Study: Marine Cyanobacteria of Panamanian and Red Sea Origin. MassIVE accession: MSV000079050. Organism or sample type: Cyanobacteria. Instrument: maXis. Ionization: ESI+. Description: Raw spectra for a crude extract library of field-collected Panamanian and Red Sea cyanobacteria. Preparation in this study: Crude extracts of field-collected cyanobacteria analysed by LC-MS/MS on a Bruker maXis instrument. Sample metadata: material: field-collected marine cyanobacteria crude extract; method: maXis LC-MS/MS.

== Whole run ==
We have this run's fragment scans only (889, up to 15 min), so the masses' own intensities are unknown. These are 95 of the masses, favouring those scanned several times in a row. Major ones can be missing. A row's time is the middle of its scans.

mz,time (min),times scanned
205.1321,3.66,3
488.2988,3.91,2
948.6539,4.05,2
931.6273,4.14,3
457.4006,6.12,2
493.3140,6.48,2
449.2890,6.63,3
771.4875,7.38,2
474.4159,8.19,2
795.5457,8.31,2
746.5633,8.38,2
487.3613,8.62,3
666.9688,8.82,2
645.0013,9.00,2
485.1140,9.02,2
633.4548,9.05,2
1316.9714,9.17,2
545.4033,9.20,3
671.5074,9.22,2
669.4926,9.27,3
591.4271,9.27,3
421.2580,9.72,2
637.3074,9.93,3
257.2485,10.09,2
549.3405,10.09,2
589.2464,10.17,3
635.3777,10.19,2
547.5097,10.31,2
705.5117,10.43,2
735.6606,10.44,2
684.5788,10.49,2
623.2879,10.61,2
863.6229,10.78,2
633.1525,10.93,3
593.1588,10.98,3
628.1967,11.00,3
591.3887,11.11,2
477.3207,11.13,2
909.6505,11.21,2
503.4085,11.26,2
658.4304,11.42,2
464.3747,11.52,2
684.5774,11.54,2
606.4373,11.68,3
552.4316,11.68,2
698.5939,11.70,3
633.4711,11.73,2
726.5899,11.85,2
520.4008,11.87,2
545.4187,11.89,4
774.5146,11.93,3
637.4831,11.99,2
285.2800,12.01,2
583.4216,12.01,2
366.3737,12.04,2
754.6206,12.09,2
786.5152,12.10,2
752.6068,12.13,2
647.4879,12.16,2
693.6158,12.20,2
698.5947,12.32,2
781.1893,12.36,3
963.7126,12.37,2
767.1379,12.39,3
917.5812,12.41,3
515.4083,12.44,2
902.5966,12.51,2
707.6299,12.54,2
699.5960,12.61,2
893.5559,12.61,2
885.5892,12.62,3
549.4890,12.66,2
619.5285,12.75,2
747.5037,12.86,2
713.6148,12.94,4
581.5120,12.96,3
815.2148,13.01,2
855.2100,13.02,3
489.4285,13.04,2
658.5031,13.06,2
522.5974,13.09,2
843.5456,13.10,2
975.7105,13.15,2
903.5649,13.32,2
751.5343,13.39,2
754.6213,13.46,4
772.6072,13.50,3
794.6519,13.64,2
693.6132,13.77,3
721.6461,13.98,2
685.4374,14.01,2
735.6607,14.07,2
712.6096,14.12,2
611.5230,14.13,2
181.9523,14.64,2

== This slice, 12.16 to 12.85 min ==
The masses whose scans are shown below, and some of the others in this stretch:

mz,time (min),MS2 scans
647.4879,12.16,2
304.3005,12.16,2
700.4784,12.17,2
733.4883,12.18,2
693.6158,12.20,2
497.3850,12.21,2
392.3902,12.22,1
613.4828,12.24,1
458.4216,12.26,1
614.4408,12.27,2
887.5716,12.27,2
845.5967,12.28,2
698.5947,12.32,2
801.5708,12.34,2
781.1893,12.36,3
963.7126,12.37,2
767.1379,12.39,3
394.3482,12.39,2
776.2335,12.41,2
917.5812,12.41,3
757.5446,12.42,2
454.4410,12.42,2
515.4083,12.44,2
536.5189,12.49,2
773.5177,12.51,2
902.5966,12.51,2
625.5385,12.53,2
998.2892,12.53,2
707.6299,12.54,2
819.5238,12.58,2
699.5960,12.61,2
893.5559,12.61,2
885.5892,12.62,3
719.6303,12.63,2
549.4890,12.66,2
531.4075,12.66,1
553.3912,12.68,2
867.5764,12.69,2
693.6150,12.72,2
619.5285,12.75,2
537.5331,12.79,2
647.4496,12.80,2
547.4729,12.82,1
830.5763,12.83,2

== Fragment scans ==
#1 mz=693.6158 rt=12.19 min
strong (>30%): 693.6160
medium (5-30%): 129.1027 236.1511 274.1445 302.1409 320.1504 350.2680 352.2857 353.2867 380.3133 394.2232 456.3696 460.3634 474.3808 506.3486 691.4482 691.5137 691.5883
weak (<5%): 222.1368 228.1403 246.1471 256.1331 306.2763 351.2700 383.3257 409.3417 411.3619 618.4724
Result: Best ion formula, uncertain: C42H81N2O5+. This spectrum alone may not be enough to confirm it.

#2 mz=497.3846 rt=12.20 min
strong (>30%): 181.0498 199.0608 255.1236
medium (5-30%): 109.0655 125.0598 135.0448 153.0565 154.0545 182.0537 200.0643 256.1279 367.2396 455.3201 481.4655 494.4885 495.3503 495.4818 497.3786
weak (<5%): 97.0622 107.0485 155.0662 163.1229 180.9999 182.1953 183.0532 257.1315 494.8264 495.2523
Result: Ion C29H53O6+, likely [M+H]+ of C29H52O6; structure open. (p = 0.79).
Annotated peaks: 107.0485 C7H7O+ | 109.0655 C7H9O+ | 125.0598 C7H9O2+ | 135.0448 C8H7O2+ | 153.0565 C8H9O3+ | 181.0498 C9H9O4+ | 199.0608 C9H11O5+ | 255.1236 C13H19O5+ | 497.3786 precursor

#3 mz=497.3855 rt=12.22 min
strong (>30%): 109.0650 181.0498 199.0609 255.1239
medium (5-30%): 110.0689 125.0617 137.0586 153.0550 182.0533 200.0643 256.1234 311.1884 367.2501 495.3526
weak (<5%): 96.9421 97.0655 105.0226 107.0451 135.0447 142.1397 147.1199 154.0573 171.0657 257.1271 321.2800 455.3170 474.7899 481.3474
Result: Ion C29H53O6+, likely [M+H]+ of C29H52O6; structure open. A better scan would help confirm this. (p = 0.76).
Annotated peaks: 97.0655 C6H9O+ | 109.0650 C7H9O+ | 135.0447 C8H7O2+ | 137.0586 C8H9O2+ | 153.0550 C8H9O3+ | 181.0498 C9H9O4+ | 199.0609 C9H11O5+ | 255.1239 C13H19O5+ | 311.1884 C17H27O5+ | 367.2501 C21H35O5+ | 481.3474 C28H49O6+

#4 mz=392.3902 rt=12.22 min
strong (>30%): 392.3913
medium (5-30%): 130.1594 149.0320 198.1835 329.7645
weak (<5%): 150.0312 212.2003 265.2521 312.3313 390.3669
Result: Best ion formula, uncertain: C26H50NO+. A better scan would help confirm this.

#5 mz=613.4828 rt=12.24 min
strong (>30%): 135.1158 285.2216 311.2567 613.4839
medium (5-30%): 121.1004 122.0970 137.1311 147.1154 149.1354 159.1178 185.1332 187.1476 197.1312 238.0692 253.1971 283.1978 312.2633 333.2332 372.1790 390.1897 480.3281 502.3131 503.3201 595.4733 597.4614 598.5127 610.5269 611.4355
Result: Ion C39H65O5+, likely [M+H]+ of C39H64O5; structure open. (p = 0.75).
Annotated peaks: 121.1004 C9H13+ | 135.1158 C10H15+ | 137.1311 C10H17+ | 147.1154 C11H15+ | 159.1178 C12H15+ | 185.1332 C14H17+ | 187.1476 C14H19+ | 197.1312 C15H17+ | 253.1971 C19H25+ | 285.2216 C20H29O+ | 311.2567 C19H35O3+ | 595.4733 C39H63O4+ | 613.4839 precursor

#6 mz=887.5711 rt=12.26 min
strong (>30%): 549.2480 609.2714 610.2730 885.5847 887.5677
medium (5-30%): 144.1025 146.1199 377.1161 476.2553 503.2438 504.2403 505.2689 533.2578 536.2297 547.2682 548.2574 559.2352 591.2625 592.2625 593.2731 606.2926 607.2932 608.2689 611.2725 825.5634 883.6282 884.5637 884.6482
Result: Best ion formula, uncertain: C55H75N4O6+. (p = 0.58).
Candidates for C55H74N4O6 [M+H]+, with the chance of each: Bacteriochlorophyll B, CC=C1c2cc3[nH]c4c(c3C)C(=O)C(C(=O)OC)c4c3nc(cc4[nH]c(cc(n2)C1C)c(C(C)=O)c4C)C(C)C3CCC(=O)OCC=C(C)CCCC(C)CCCC(C)CCCC(C)C (19%) | C=Cc1c2[nH]c(c1C)C=C1NC(=C3c4[nH]c(c(C)c4C(=O)C3C(=O)OC)C=c3[nH]c(c(C=O)c3CC)=C2)C(CCC(=O)OCC=C(C)CCCC(C)CCCC(C)CCCC(C)C)C1C (4%) | C=Cc1c(=CO)c2cc3nc(c4c5nc(cc6[nH]c(cc1[nH]2)c(C)c6CC)=C(C)C5=C(O)C4C(=O)OC)C(CCC(=O)OCC=C(C)CCCC(C)CCCC(C)CCCC(C)C)C3C (4%) | other (73%)
Annotated peaks: 144.1025 C7H14NO2+ | 504.2403 C30H34NO6+ | 533.2578 C33H33N4O3+ | 547.2682 C34H35N4O3+ | 548.2574 C34H34N3O4+ | 549.2480 C33H33N4O4+ | 559.2352 C34H31N4O4+ | 591.2625 C35H35N4O5+ | 593.2731 C35H37N4O5+ | 606.2926 C37H40N3O5+ | 607.2932 C36H39N4O5+ | 608.2689 C36H38N3O6+ | 609.2714 C35H37N4O6+ | 887.5677 precursor

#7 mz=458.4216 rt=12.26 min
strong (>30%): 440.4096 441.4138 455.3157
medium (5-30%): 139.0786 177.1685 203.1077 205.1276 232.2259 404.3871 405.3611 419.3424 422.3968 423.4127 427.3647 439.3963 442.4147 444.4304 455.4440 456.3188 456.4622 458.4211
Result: Best ion formula, uncertain: C27H56NO4+. (p = 0.70).
Annotated peaks: 232.2259 C13H30NO2+ | 404.3871 C27H50NO+ | 422.3968 C27H52NO2+ | 440.4096 C27H54NO3+ | 458.4211 precursor

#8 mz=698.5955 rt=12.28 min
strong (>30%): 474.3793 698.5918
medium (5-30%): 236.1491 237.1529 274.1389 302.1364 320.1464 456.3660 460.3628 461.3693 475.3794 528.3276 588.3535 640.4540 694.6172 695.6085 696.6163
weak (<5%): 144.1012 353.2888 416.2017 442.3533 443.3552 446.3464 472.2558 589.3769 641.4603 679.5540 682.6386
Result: Ion C41H80NO7+, likely [M+H]+ of C41H79NO7; structure open. A better scan would help confirm this. (p = 0.80).
Annotated peaks: 144.1012 C7H14NO2+ | 236.1491 C10H22NO5+ | 442.3533 C25H48NO5+ | 446.3464 C24H48NO6+ | 456.3660 C26H50NO5+ | 460.3628 C25H50NO6+ | 474.3793 C26H52NO6+ | 698.5918 precursor

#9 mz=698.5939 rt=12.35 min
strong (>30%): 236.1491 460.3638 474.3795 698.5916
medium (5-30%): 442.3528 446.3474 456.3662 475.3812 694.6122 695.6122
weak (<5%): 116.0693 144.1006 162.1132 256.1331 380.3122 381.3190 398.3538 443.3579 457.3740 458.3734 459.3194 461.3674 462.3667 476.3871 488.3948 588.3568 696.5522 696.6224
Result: Ion C41H80NO7+, likely [M+H]+ of C41H79NO7; structure open. A better scan would help confirm this. (p = 0.83).
Annotated peaks: 116.0693 C5H10NO2+ | 144.1006 C7H14NO2+ | 162.1132 C7H16NO3+ | 236.1491 C10H22NO5+ | 256.1331 C16H18NO2+ | 380.3122 C23H42NO3+ | 381.3190 C27H41O+ | 442.3528 C25H48NO5+ | 446.3474 C24H48NO6+ | 456.3662 C26H50NO5+ | 460.3638 C25H50NO6+ | 474.3795 C26H52NO6+ | 488.3948 C27H54NO6+ | 698.5916 precursor

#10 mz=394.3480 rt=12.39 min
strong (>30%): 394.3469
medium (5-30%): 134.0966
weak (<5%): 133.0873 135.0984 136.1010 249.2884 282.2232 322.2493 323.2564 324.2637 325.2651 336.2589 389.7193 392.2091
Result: [M+H]+ of C28H43N; best candidate, uncertain: DODPA, CC(C)(C)CC(C)(C)c1ccc(Nc2ccc(C(C)(C)CC(C)(C)C)cc2)cc1. (p = 0.68). Class: Benzene and substituted derivatives.
Candidates for C28H43N [M+H]+, with the chance of each: DODPA, CC(C)(C)CC(C)(C)c1ccc(Nc2ccc(C(C)(C)CC(C)(C)C)cc2)cc1 (68%) | CCCCCC(C)(C)c1ccc(Nc2ccc(C(C)(C)CCCCC)cc2)cc1 (12%) | CCC(C)(C)C(C)(C)c1ccc(Nc2ccc(C(C)(C)C(C)(C)CC)cc2)cc1 (4%) | other (16%)
Annotated peaks: 134.0966 C9H12N+ | 282.2232 C20H28N+ | 322.2493 C23H32N+ | 394.3469 precursor

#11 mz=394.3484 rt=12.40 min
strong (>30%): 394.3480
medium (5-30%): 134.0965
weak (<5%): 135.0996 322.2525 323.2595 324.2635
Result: [M+H]+ of C28H43N, probably DODPA, CC(C)(C)CC(C)(C)c1ccc(Nc2ccc(C(C)(C)CC(C)(C)C)cc2)cc1. (p = 0.71).
Candidates for C28H43N [M+H]+, with the chance of each: DODPA, CC(C)(C)CC(C)(C)c1ccc(Nc2ccc(C(C)(C)CC(C)(C)C)cc2)cc1 (71%) | CCCCCC(C)(C)c1ccc(Nc2ccc(C(C)(C)CCCCC)cc2)cc1 (12%) | CCC(C)(C)C(C)(C)c1ccc(Nc2ccc(C(C)(C)C(C)(C)CC)cc2)cc1 (4%) | other (13%)
Annotated peaks: 134.0965 C9H12N+ | 322.2525 C23H32N+ | 394.3480 precursor

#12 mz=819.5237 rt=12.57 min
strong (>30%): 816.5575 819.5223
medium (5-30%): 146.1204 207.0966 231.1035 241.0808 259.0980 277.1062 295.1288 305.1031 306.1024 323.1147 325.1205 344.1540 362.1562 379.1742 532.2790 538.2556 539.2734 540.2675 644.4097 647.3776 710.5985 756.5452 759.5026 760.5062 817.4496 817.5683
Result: Ion C44H76NaO12+, likely [M+Na]+ of C44H76O12; structure open. A better scan would help confirm this. (p = 0.72).
Annotated peaks: 231.1035 C14H15O3+ | 241.0808 C13H14NaO3+ | 259.0980 C15H15O4+ | 295.1288 C17H20NaO3+ | 323.1147 C16H19O7+ | 647.3776 C34H56NaO10+ | 759.5026 C42H72NaO10+ | 819.5223 precursor

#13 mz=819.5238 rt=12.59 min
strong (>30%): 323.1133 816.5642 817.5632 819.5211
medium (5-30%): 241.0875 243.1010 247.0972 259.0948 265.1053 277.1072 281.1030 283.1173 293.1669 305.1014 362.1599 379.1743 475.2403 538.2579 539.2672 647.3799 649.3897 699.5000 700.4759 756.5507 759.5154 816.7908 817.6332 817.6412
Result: Ion C44H76NaO12+, likely [M+Na]+ of C44H76O12; structure open. A better scan would help confirm this. (p = 0.72).
Annotated peaks: 241.0875 C15H13O3+ | 247.0972 C14H15O4+ | 647.3799 C34H56NaO10+ | 819.5211 precursor

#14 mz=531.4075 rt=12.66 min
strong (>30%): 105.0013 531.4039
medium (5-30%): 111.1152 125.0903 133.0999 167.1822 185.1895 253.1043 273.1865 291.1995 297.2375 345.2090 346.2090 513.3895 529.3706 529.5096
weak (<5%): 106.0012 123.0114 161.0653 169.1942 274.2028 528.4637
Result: [M+H]+ of C30H58O5S; a weak lead is CCCCCCCCCCCCOC(=O)CCSCCC(=O)OCCCCCCC(O)CCCCC or something close to it. (p = 0.60).
Annotated peaks: 105.0013 C3H5O2S+ | 111.1152 C8H15+ | 123.0114 C3H7O3S+ | 133.0999 C10H13+ | 169.1942 C12H25+ | 185.1895 C12H25O+ | 291.1995 C15H31O3S+ | 345.2090 C18H33O4S+ | 531.4039 precursor

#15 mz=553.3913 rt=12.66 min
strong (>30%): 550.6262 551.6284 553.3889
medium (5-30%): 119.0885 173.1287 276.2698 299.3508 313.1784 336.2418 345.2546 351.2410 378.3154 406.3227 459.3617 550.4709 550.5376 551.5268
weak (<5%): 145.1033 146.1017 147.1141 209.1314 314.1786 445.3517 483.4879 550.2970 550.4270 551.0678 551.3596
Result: Appears at about the same time as scan 14, and together they fit one molecule, C30H58O5S, as [M+H]+ there and [M+Na]+ here. That would make the ion C30H58NaO5S+.

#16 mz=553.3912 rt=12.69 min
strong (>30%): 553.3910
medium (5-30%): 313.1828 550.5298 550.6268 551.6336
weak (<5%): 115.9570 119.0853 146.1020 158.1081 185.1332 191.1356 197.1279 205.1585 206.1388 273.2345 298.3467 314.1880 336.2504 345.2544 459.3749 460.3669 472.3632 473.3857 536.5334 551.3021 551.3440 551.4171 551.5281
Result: Comes out with scan 14, and the two masses fit one molecule, C30H58O5S, as [M+H]+ there and [M+Na]+ here. The ion is then C30H58NaO5S+.

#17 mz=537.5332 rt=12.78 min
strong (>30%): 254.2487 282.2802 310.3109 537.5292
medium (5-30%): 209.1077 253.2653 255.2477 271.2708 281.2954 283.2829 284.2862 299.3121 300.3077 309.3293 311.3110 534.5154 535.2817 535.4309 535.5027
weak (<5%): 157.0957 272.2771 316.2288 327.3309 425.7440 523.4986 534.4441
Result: [M+H]+ of C34H68N2O2; a weak lead is N-[2-(hexadecanoylamino)ethyl]hexadecanamide, CCCCCCCCCCCCCCCC(=O)NCCNC(=O)CCCCCCCCCCCCCCC or something close to it. (p = 0.58). Class: Fatty Acyls. A better scan would help confirm this.
Annotated peaks: 157.0957 C7H13N2O2+ | 253.2653 C16H33N2+ | 254.2487 C16H32NO+ | 281.2954 C18H37N2+ | 282.2802 C18H36NO+ | 309.3293 C20H41N2+ | 310.3109 C20H40NO+ | 537.5292 precursor

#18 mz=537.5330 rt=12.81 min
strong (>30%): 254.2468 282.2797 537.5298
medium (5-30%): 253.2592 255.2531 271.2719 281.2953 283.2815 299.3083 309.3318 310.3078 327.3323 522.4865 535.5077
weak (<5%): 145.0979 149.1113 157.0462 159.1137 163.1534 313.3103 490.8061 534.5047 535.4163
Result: [M+H]+ of C34H68N2O2; a weak lead is N-[2-(hexadecanoylamino)ethyl]hexadecanamide, CCCCCCCCCCCCCCCC(=O)NCCNC(=O)CCCCCCCCCCCCCCC or something close to it. (p = 0.53).
Annotated peaks: 145.0979 C6H13N2O2+ | 159.1137 C7H15N2O2+ | 254.2468 C16H32NO+ | 271.2719 C16H35N2O+ | 281.2953 C18H37N2+ | 282.2797 C18H36NO+ | 299.3083 C18H39N2O+ | 310.3078 C20H40NO+ | 313.3103 C20H41O2+ | 537.5298 precursor

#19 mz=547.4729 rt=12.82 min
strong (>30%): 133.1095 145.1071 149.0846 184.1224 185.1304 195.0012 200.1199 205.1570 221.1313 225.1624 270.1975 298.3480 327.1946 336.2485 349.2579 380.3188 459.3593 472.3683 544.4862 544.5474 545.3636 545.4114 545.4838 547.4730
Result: Best ion formula, uncertain: C35H63O4+. This ion alone may not settle the call. Some main peaks are unassigned, so the spectrum may be mixed.

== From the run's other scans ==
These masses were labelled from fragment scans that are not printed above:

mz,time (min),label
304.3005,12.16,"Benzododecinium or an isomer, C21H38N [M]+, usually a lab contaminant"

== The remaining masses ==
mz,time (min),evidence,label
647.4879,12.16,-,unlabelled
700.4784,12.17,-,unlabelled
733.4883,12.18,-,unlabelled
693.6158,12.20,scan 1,tentatively C42H81N2O5+
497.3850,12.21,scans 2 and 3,probably C29H52O6 [M+H]+
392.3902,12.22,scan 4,tentatively C26H50NO+
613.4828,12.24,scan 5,probably C39H64O5 [M+H]+
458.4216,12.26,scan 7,tentatively C27H56NO4+
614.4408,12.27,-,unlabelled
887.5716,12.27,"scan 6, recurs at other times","tentatively C55H75N4O6+ (perhaps background, or a peak's tail)"
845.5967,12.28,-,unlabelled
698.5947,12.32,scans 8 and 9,probably C41H79NO7 [M+H]+
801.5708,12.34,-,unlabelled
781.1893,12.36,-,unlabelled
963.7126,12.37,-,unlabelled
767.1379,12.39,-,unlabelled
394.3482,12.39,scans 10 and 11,"likely DODPA, C28H43N [M+H]+, usually a lab contaminant"
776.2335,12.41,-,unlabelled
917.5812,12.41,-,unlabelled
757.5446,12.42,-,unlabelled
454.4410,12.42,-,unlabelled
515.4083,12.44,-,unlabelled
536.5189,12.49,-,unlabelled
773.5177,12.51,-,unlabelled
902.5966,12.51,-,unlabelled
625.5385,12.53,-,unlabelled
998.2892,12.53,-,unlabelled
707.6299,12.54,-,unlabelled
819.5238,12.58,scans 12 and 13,probably C44H76O12 [M+Na]+
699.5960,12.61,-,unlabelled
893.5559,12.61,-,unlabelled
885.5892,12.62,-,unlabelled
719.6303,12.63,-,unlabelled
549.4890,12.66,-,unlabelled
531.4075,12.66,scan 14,"tentatively CCCCCCCCCCCCOC(=O)CCSCCC(=O)OCCCCCCC(O)CCCCC or an isomer, C30H58O5S [M+H]+, usually a lab contaminant"
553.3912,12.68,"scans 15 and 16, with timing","probably [M+Na]+ of the molecule that gives 531.4075 (tentatively CCCCCCCCCCCCOC(=O)CCSCCC(=O)OCCCCCCC(O)CCCCC or an isomer), usually a lab contaminant"
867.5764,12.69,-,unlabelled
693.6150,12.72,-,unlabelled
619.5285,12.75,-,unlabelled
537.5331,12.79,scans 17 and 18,"tentatively N-[2-(hexadecanoylamino)ethyl]hexadecanamide or an isomer, C34H68N2O2 [M+H]+, usually a lab contaminant"
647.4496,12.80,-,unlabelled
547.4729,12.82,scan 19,tentatively C35H63O4+ (the spectrum may be mixed)
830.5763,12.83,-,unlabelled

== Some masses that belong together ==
- At 12.66 min, 2 masses probably come from one molecule, tentatively CCCCCCCCCCCCOC(=O)CCSCCC(=O)OCCCCCCC(O)CCCCC or an isomer (C30H58O5S), usually a lab contaminant: 531.4075 [M+H]+ and 553.3912 [M+Na]+.